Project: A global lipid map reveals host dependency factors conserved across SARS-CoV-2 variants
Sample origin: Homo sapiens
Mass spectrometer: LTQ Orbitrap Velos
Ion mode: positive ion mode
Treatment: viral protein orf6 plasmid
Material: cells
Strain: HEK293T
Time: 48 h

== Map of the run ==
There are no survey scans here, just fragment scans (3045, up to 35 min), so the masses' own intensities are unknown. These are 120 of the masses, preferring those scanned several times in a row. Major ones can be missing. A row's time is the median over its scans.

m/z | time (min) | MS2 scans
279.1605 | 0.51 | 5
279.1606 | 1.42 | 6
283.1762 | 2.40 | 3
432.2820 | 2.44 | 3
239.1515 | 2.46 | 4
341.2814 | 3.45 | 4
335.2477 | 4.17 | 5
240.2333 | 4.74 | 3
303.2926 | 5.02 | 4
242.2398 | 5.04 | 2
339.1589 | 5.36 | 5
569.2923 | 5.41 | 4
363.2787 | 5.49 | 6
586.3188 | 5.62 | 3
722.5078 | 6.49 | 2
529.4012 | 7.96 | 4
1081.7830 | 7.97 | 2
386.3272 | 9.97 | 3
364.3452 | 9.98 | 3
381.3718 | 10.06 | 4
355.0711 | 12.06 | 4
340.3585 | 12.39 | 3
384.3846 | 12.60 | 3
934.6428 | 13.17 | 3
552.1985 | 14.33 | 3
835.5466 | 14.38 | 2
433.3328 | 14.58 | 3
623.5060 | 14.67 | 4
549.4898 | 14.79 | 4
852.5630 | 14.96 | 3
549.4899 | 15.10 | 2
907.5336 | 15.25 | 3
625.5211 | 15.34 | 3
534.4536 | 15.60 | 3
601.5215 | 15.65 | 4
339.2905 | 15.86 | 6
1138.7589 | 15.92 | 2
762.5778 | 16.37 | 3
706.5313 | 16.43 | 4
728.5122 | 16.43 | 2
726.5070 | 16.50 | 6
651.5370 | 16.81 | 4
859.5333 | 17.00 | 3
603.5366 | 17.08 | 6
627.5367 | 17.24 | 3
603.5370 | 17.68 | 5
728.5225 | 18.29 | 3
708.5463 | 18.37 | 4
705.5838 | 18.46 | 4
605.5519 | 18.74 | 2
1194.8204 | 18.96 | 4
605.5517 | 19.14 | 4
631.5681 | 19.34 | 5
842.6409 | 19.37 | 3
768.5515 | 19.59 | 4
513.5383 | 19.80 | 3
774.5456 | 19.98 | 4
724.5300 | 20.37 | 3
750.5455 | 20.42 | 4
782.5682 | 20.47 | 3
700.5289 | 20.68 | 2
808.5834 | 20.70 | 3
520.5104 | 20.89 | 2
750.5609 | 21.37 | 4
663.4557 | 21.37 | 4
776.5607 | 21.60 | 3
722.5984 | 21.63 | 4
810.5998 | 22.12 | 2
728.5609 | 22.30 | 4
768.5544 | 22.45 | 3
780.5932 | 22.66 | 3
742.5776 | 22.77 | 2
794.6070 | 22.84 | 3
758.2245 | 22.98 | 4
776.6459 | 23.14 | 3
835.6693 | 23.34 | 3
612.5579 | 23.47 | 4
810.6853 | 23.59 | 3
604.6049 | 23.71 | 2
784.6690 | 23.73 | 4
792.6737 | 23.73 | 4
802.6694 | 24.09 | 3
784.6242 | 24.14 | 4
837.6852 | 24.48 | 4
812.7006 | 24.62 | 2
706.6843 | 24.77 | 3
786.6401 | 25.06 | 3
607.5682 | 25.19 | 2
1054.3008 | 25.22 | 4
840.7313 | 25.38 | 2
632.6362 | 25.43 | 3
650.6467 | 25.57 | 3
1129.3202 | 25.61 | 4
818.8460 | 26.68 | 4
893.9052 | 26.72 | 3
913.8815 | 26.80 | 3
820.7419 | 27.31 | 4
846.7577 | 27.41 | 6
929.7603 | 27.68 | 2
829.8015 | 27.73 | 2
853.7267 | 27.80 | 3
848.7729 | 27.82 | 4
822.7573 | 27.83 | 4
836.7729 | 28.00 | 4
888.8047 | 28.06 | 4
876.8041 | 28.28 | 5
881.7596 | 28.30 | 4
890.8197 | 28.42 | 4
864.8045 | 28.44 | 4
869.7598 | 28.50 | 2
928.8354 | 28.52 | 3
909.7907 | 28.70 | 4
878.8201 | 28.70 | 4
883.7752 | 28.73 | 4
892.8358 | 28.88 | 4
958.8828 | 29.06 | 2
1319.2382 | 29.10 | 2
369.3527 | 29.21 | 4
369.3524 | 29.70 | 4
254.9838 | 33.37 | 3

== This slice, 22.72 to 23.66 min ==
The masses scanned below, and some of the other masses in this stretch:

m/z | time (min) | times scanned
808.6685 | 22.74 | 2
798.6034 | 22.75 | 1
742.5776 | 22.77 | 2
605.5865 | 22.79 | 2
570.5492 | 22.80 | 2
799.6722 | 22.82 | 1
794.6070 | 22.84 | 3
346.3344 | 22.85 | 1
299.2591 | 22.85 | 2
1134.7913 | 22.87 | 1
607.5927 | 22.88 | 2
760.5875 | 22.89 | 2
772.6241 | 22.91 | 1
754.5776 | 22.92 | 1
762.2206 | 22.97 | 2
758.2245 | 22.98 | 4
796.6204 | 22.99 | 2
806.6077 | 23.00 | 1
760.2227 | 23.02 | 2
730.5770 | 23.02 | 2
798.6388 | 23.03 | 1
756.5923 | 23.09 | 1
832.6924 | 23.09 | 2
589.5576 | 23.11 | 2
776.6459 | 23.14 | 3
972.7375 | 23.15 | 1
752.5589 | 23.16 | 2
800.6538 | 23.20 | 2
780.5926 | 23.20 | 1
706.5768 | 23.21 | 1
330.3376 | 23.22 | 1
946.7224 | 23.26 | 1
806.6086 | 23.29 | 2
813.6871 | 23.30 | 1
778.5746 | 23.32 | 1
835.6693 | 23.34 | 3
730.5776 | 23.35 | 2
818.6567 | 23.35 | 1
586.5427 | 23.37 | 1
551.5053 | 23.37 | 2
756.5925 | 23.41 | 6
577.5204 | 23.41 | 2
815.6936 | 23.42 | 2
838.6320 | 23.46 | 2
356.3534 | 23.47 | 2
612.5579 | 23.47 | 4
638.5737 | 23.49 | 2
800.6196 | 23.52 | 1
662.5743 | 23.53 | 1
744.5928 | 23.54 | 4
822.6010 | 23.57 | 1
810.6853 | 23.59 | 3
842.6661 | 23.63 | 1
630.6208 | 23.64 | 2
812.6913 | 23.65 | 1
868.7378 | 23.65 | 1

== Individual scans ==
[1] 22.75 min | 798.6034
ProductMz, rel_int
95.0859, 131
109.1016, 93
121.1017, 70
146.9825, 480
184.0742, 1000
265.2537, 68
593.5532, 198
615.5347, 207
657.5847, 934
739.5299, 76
The ion is C45H85NO8P+. (p = 0.96).
Annotated peaks:
  95.0859 = C7H11+
  109.1016 = C8H13+
  121.1017 = C9H13+
  184.0742 = C5H15NO4P+
  265.2537 = C18H33O+
  593.5532 = C38H73O4+
  657.5847 = C43H77O4+
  739.5299 = C42H76O8P+ (loss of C3H9N)

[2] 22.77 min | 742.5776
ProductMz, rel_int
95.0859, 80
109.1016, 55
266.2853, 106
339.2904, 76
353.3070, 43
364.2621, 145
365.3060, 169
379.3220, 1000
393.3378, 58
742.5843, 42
Likely formula C42H80NO7P ([M+H]+, ion C42H81NO7P+). (p = 0.96). Class: Glycerophospholipids.
Annotated peaks:
  95.0859 = C7H11+
  109.1016 = C8H13+
  266.2853 = C18H36N+
  339.2904 = C21H39O3+
  353.3070 = C22H41O3+
  364.2621 = C18H39NO4P+
  365.3060 = C23H41O3+
  379.3220 = C24H43O3+
  393.3378 = C25H45O3+
  742.5843 = C42H81NO7P+ precursor

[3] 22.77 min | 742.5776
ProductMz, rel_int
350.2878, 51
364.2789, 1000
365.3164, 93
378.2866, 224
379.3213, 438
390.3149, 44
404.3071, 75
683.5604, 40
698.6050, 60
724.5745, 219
Tentative composition C42H81NO7P+.

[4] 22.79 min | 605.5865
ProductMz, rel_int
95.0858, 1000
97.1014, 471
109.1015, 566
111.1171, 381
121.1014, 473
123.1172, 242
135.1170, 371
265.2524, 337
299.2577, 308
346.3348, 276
Reads as inorganic or metal-containing ion. This scan alone may not settle the call. (p = 0.78)

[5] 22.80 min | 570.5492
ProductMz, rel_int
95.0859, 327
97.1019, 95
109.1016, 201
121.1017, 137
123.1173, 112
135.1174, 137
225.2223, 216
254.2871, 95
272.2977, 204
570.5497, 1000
Small ions: 135.1174 C10H15+, 123.1173 C9H15+, 121.1017 C9H13+, 109.1016 C8H13+, 97.1019 C7H13+, 95.0859 C7H11+. Formula: undetermined. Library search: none.

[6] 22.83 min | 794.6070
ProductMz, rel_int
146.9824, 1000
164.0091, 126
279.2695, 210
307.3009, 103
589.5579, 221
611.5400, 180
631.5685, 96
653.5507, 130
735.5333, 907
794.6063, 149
A weak lead: PC O-36:2, C44H86NO7P, [M+Na]+. (p = 0.64).
Annotated peaks:
  146.9824 = C2H5NaO4P+
  164.0091 = C2H8NNaO4P+
  279.2695 = C19H35O+
  307.3009 = C21H39O+
  589.5579 = C39H73O3+
  611.5400 = C39H72NaO3+
  631.5685 = C41H75O4+
  735.5333 = C41H77NaO7P+ (loss of C3H9N)
  794.6063 = C44H86NNaO7P+ precursor

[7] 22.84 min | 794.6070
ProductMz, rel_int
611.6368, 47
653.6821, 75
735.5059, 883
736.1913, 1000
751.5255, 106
The ion is C44H86NNaO7P+. This scan alone may not settle the call. Much of the strong signal is not assigned to this ion.

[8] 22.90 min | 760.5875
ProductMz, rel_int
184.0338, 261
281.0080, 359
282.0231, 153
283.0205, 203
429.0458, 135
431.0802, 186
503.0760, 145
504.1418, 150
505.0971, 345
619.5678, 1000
[M+H]+ of PE 37:1, C42H82NO8P (rule-based lipid annotation).
Annotated peaks:
  619.5678 = C40H75O4+

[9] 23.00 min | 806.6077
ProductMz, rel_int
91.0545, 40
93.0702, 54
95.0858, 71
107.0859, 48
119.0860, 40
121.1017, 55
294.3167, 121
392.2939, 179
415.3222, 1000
The ion is C47H85NO7P+. (p = 0.99).
Annotated peaks:
  91.0545 = C7H7+
  93.0702 = C7H9+
  95.0858 = C7H11+
  107.0859 = C8H11+
  119.0860 = C9H11+
  121.1017 = C9H13+
  294.3167 = C20H40N+
  392.2939 = C20H43NO4P+
  415.3222 = C27H43O3+

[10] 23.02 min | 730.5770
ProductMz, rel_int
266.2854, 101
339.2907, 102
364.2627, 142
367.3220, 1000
The ion is C41H81NO7P+. (p = 0.99). Class: Glycerophospholipids.
Annotated peaks:
  266.2854 = C18H36N+
  339.2907 = C21H39O3+
  364.2627 = C18H39NO4P+
  367.3220 = C23H43O3+

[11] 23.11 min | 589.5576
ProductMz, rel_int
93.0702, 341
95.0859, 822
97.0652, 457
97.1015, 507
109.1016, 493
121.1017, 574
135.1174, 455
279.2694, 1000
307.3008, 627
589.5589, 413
The ion is C39H73O3+. (p = 0.99).
Annotated peaks:
  93.0702 = C7H9+
  95.0859 = C7H11+
  97.0652 = C6H9O+
  97.1015 = C7H13+
  109.1016 = C8H13+
  121.1017 = C9H13+
  135.1174 = C10H15+
  279.2694 = C19H35O+
  307.3008 = C21H39O+
  589.5589 = C39H73O3+ precursor

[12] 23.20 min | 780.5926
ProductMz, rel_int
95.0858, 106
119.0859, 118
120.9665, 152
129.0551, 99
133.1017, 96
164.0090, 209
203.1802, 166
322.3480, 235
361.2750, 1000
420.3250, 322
The ion is C45H83NO7P+. (p = 0.99).
Annotated peaks:
  95.0858 = C7H11+
  119.0859 = C9H11+
  129.0551 = C6H9O3+
  133.1017 = C10H13+
  203.1802 = C15H23+
  322.3480 = C22H44N+
  361.2750 = C23H37O3+
  420.3250 = C22H47NO4P+

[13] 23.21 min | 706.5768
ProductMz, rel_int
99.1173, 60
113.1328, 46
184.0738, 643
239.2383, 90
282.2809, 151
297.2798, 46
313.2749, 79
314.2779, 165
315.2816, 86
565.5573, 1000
The ion is C39H81NO7P+. (p = 1.00).
Annotated peaks:
  99.1173 = C7H15+
  113.1328 = C8H17+
  184.0738 = C5H15NO4P+
  239.2383 = C16H31O+
  282.2809 = C18H36NO+
  297.2798 = C19H37O2+
  313.2749 = C19H37O3+
  565.5573 = C37H73O3+

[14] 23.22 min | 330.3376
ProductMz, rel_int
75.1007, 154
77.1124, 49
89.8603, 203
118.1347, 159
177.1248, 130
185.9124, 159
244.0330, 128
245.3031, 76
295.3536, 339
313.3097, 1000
Likely formula C20H40O2 ([M+NH4]+, ion C20H44NO2+). Much of the strong signal is not assigned to this ion.

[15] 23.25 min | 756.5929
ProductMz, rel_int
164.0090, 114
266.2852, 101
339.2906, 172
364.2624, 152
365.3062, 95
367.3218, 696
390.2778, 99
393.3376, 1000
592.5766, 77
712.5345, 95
The ion is C43H83NO7P+. (p = 0.98). Class: Glycerophospholipids.
Annotated peaks:
  266.2852 = C18H36N+
  339.2906 = C21H39O3+
  364.2624 = C18H39NO4P+
  365.3062 = C23H41O3+
  367.3218 = C23H43O3+
  390.2778 = C20H41NO4P+
  393.3376 = C25H45O3+

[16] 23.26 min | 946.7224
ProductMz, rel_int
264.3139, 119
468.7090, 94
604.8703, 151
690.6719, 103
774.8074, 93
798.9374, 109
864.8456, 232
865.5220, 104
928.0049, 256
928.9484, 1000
Tentative composition C52H100NO13+. This scan alone may not settle the call.

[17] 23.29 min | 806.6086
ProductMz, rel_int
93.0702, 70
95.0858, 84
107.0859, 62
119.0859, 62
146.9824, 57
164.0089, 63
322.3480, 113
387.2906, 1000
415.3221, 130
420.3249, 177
The ion is C47H85NO7P+. (p = 0.99).
Annotated peaks:
  93.0702 = C7H9+
  95.0858 = C7H11+
  107.0859 = C8H11+
  119.0859 = C9H11+
  322.3480 = C22H44N+
  387.2906 = C25H39O3+
  415.3221 = C27H43O3+
  420.3249 = C22H47NO4P+

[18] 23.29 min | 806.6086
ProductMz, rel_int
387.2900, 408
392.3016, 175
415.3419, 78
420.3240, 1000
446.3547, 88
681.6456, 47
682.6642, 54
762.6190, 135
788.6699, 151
The ion is C47H85NO7P+. (p = 0.92). Class: Glycerophospholipids.
Annotated peaks:
  387.2900 = C25H39O3+
  420.3240 = C22H47NO4P+
  762.6190 = C46H85NO5P+ (loss of CO2)

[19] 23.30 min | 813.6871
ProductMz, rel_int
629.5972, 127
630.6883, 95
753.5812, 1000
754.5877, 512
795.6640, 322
Tentative composition C47H94N2O6P+. This scan alone may not settle the call. Much of the strong signal is not assigned to this ion.

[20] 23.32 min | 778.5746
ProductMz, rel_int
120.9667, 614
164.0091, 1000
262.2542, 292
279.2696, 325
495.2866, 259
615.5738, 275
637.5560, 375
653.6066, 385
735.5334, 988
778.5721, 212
Likely formula C43H82NO7P ([M+Na]+, ion C43H82NNaO7P+). (p = 0.78). Class: Glycerophospholipids.
Annotated peaks:
  164.0091 = C2H8NNaO4P+
  262.2542 = C18H32N+
  279.2696 = C19H35O+
  495.2866 = C25H45NaO6P+
  615.5738 = C41H75O3+
  735.5334 = C41H77NaO7P+ (loss of C2H5N)
  778.5721 = C43H82NNaO7P+ precursor

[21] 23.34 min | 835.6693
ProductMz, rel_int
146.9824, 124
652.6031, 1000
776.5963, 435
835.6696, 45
[M+Na]+ of SM 42:2;O2, C47H93N2O6P. (p = 0.95).
Annotated peaks:
  146.9824 = C2H5NaO4P+
  776.5963 = C44H84NNaO6P+ (loss of C3H9N)
  835.6696 = C47H93N2NaO6P+ precursor

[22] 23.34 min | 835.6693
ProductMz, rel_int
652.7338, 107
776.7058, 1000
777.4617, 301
Tentative composition C47H93N2NaO6P+. This scan alone may not settle the call. Much of the strong signal is not assigned to this ion.

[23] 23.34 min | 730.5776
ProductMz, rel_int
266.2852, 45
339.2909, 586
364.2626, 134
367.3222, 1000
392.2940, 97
The ion is C41H81NO7P+. (p = 0.99). Class: Glycerophospholipids.
Annotated peaks:
  266.2852 = C18H36N+
  339.2909 = C21H39O3+
  364.2626 = C18H39NO4P+
  367.3222 = C23H43O3+
  392.2940 = C20H43NO4P+

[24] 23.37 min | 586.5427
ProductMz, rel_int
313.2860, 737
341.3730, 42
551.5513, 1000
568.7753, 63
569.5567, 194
The ion is C35H72NO5+. This scan alone may not settle the call. Much of the strong signal is not assigned to this ion.

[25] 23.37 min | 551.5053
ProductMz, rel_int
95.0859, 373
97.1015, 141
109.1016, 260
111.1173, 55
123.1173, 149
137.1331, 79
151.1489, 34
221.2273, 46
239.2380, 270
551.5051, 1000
The ion is C35H67O4+. (p = 1.00). Class: Glycerolipids.
Annotated peaks:
  95.0859 = C7H11+
  97.1015 = C7H13+
  109.1016 = C8H13+
  111.1173 = C8H15+
  123.1173 = C9H15+
  137.1331 = C10H17+
  151.1489 = C11H19+
  221.2273 = C16H29+
  239.2380 = C16H31O+
  551.5051 = C35H67O4+ precursor

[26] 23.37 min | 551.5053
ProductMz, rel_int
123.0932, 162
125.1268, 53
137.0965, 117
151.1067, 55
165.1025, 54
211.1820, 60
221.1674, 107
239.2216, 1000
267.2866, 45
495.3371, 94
The ion is C35H67O4+. This scan alone may not settle the call.

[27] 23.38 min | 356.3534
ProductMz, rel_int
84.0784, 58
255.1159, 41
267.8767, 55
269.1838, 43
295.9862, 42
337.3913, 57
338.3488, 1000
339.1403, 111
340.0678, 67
Tentative composition C22H46NO2+. Much of the strong signal is not assigned to this ion.

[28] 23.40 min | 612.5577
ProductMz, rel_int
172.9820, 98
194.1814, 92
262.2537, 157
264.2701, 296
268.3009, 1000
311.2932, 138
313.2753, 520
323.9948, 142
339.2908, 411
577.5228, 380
The ion is C37H74NO5+. (p = 1.00). Class: Glycerolipids.
Annotated peaks:
  262.2537 = C18H32N+
  264.2701 = C18H34N+
  268.3009 = C18H38N+
  313.2753 = C19H37O3+
  339.2908 = C21H39O3+
  577.5228 = C37H69O4+ (loss of H2O + NH3)

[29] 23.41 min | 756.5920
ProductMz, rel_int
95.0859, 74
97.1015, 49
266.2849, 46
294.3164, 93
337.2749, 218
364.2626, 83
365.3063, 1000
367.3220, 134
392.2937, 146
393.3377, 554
The ion is C43H83NO7P+. (p = 1.00). Class: Glycerophospholipids.
Annotated peaks:
  95.0859 = C7H11+
  97.1015 = C7H13+
  266.2849 = C18H36N+
  294.3164 = C20H40N+
  337.2749 = C21H37O3+
  364.2626 = C18H39NO4P+
  365.3063 = C23H41O3+
  367.3220 = C23H43O3+
  392.2937 = C20H43NO4P+
  393.3377 = C25H45O3+

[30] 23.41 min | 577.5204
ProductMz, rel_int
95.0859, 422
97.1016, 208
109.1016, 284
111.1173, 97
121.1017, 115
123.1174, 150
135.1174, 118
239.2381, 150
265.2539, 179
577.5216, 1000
The ion is C37H69O4+. (p = 1.00).
Annotated peaks:
  95.0859 = C7H11+
  97.1016 = C7H13+
  109.1016 = C8H13+
  111.1173 = C8H15+
  121.1017 = C9H13+
  123.1174 = C9H15+
  135.1174 = C10H15+
  239.2381 = C16H31O+
  265.2539 = C18H33O+
  577.5216 = C37H69O4+ precursor

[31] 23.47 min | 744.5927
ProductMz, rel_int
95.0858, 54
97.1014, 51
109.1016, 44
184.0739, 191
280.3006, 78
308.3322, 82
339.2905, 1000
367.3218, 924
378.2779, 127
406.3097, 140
Likely formula C42H82NO7P ([M+H]+, ion C42H83NO7P+). (p = 0.96). Class: Glycerophospholipids.
Annotated peaks:
  95.0858 = C7H11+
  97.1014 = C7H13+
  109.1016 = C8H13+
  184.0739 = C5H15NO4P+
  280.3006 = C19H38N+
  308.3322 = C21H42N+
  339.2905 = C21H39O3+
  367.3218 = C23H43O3+
  378.2779 = C19H41NO4P+
  406.3097 = C21H45NO4P+

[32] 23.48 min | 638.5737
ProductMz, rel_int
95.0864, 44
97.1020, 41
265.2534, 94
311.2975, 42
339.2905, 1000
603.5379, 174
diacylglycerol; DG 18:1_18:1; C39H72O5; [M+NH4]+. Chain lengths come from the fragments; sn-positions and double-bond positions are open.
Annotated peaks:
  95.0864 = C7H11+
  97.1020 = C7H13+
  265.2534 = C18H33O+
  339.2905 = C21H39O3+
  603.5379 = C39H71O4+ (loss of H2O + NH3)

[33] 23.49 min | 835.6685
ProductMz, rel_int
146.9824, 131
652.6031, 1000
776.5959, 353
[M+Na]+ of SM 42:2;O2, C47H93N2O6P. (p = 0.95).
Annotated peaks:
  146.9824 = C2H5NaO4P+
  776.5959 = C44H84NNaO6P+ (loss of C3H9N)

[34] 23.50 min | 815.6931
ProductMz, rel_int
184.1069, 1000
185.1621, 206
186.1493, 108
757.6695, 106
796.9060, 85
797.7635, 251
Tentative composition C47H94N2O6P+. What was isolated is the M+2 isotope of that ion.

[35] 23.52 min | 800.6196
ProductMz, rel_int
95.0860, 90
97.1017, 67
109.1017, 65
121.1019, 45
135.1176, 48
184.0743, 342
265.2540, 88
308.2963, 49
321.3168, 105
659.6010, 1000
The ion is C45H87NO8P+. (p = 1.00). Class: Glycerophospholipids.
Annotated peaks:
  95.0860 = C7H11+
  97.1017 = C7H13+
  109.1017 = C8H13+
  121.1019 = C9H13+
  135.1176 = C10H15+
  184.0743 = C5H15NO4P+
  265.2540 = C18H33O+
  308.2963 = C20H38NO+
  321.3168 = C22H41O+
  659.6010 = C43H79O4+

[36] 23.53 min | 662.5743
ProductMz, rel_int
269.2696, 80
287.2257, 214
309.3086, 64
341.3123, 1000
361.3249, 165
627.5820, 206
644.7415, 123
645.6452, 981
Tentative composition C41H76NO5+. This scan alone may not settle the call. Much of the strong signal is not assigned to this ion.

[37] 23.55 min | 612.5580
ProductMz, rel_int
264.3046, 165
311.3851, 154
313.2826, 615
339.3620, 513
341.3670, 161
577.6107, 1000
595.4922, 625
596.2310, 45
Tentative composition C37H74NO5+. Much of the strong signal is not assigned to this ion.

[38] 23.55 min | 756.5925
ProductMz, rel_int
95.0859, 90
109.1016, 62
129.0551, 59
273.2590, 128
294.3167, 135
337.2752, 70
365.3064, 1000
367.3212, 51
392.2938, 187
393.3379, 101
The ion is C43H83NO7P+. (p = 1.00). Class: Glycerophospholipids.
Annotated peaks:
  95.0859 = C7H11+
  109.1016 = C8H13+
  129.0551 = C6H9O3+
  273.2590 = C20H33+
  294.3167 = C20H40N+
  337.2752 = C21H37O3+
  365.3064 = C23H41O3+
  367.3212 = C23H43O3+
  392.2938 = C20H43NO4P+
  393.3379 = C25H45O3+

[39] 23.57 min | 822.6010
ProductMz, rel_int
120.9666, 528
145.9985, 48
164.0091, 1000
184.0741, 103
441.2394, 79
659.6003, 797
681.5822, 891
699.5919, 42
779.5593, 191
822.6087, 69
The ion is C45H86NNaO8P+. (p = 0.92). Class: Glycerophospholipids.
Annotated peaks:
  145.9985 = C2H6NNaO3P+
  164.0091 = C2H8NNaO4P+
  441.2394 = C21H39NaO6P+
  659.6003 = C43H79O4+
  699.5919 = C43H80NaO5+
  779.5593 = C43H81NaO8P+ (loss of C2H5N)
  822.6087 = C45H86NNaO8P+ precursor

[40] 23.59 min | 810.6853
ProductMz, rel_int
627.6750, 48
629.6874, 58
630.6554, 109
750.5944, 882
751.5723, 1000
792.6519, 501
Tentative composition C48H92NO8+. This scan alone may not settle the call.

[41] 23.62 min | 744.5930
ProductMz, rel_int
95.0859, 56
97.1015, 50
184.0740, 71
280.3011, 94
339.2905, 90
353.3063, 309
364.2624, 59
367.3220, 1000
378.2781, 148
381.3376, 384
Likely formula C42H82NO7P ([M+H]+, ion C42H83NO7P+). (p = 1.00). Class: Glycerophospholipids.
Annotated peaks:
  95.0859 = C7H11+
  97.1015 = C7H13+
  184.0740 = C5H15NO4P+
  280.3011 = C19H38N+
  339.2905 = C21H39O3+
  353.3063 = C22H41O3+
  364.2624 = C18H39NO4P+
  367.3220 = C23H43O3+
  378.2781 = C19H41NO4P+
  381.3376 = C24H45O3+

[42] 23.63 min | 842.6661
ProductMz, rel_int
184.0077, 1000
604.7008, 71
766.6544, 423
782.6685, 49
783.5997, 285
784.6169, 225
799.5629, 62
Tentative composition C48H93NO8P+. (p = 0.51)

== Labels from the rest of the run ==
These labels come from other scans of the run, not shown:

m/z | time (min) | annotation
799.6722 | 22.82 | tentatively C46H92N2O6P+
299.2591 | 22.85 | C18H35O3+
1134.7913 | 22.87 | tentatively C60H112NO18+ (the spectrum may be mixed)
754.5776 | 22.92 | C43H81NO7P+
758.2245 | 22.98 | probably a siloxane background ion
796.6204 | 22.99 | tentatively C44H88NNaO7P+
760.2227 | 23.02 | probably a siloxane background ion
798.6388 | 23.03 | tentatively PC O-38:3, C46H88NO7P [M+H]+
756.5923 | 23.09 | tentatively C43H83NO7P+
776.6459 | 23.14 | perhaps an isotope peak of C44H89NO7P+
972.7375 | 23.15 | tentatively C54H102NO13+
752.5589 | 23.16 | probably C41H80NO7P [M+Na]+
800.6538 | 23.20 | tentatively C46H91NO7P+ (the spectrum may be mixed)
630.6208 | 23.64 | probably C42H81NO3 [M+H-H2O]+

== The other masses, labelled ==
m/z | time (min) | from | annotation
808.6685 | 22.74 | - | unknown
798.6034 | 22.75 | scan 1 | C45H85NO8P+
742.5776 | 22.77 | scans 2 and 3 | probably C42H80NO7P [M+H]+
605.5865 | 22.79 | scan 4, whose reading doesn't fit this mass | unknown
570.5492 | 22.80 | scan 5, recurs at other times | unknown (perhaps background, or a peak's tail)
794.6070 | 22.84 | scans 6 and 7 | tentatively PC O-36:2, C44H86NO7P [M+Na]+
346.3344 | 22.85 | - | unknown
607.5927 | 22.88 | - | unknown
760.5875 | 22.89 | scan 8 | PE 37:1, C42H82NO8P [M+H]+
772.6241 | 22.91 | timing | probably [M+H]+ of the molecule that gives 794.6070 (tentatively PC O-36:2)
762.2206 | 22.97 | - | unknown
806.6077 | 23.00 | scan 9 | C47H85NO7P+
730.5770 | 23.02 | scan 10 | C41H81NO7P+
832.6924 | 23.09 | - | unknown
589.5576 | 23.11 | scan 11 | C39H73O3+
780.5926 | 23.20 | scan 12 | C45H83NO7P+
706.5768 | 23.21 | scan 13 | C39H81NO7P+
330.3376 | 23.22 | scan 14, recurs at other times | probably C20H40O2 [M+NH4]+ (the spectrum may be mixed) (perhaps background, or a peak's tail)
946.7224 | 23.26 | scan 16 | tentatively C52H100NO13+
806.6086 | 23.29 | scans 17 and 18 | C47H85NO7P+
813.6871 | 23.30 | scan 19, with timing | probably [M+H]+ of the molecule that gives 835.6693 (SM 42:2;O2)
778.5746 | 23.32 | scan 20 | probably C43H82NO7P [M+Na]+
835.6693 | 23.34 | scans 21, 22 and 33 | SM 42:2;O2, C47H93N2O6P [M+Na]+
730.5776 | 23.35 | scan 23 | C41H81NO7P+
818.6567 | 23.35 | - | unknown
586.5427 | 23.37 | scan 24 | probably C35H72NO5+ (the spectrum may be mixed)
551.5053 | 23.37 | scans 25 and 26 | C35H67O4+
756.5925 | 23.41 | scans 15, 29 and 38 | C43H83NO7P+
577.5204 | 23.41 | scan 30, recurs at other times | C37H69O4+ (perhaps background, or a peak's tail)
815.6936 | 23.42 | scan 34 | perhaps an isotope peak of C47H94N2O6P+
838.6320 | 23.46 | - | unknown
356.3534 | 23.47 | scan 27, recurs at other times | tentatively C22H46NO2+ (the spectrum may be mixed) (perhaps background, or a peak's tail)
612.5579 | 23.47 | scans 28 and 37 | C37H74NO5+
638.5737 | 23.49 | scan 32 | DG 18:1_18:1, C39H72O5 [M+NH4]+
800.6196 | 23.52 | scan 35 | C45H87NO8P+
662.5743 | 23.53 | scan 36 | tentatively C41H76NO5+ (the spectrum may be mixed)
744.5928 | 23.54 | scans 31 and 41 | probably C42H82NO7P [M+H]+
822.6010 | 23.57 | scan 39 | C45H86NNaO8P+
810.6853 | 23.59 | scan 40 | tentatively C48H92NO8+
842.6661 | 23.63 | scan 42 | tentatively C48H93NO8P+
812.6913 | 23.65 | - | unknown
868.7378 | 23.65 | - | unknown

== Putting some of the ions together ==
- At 22.84 min, 2 masses probably come from one molecule, tentatively PC O-36:2 (C44H86NO7P): 794.6070 [M+Na]+ and 772.6241 [M+H]+.
- At 23.34 min, 2 masses probably come from one molecule, SM 42:2;O2 (C47H93N2O6P): 835.6693 [M+Na]+ and 813.6871 [M+H]+.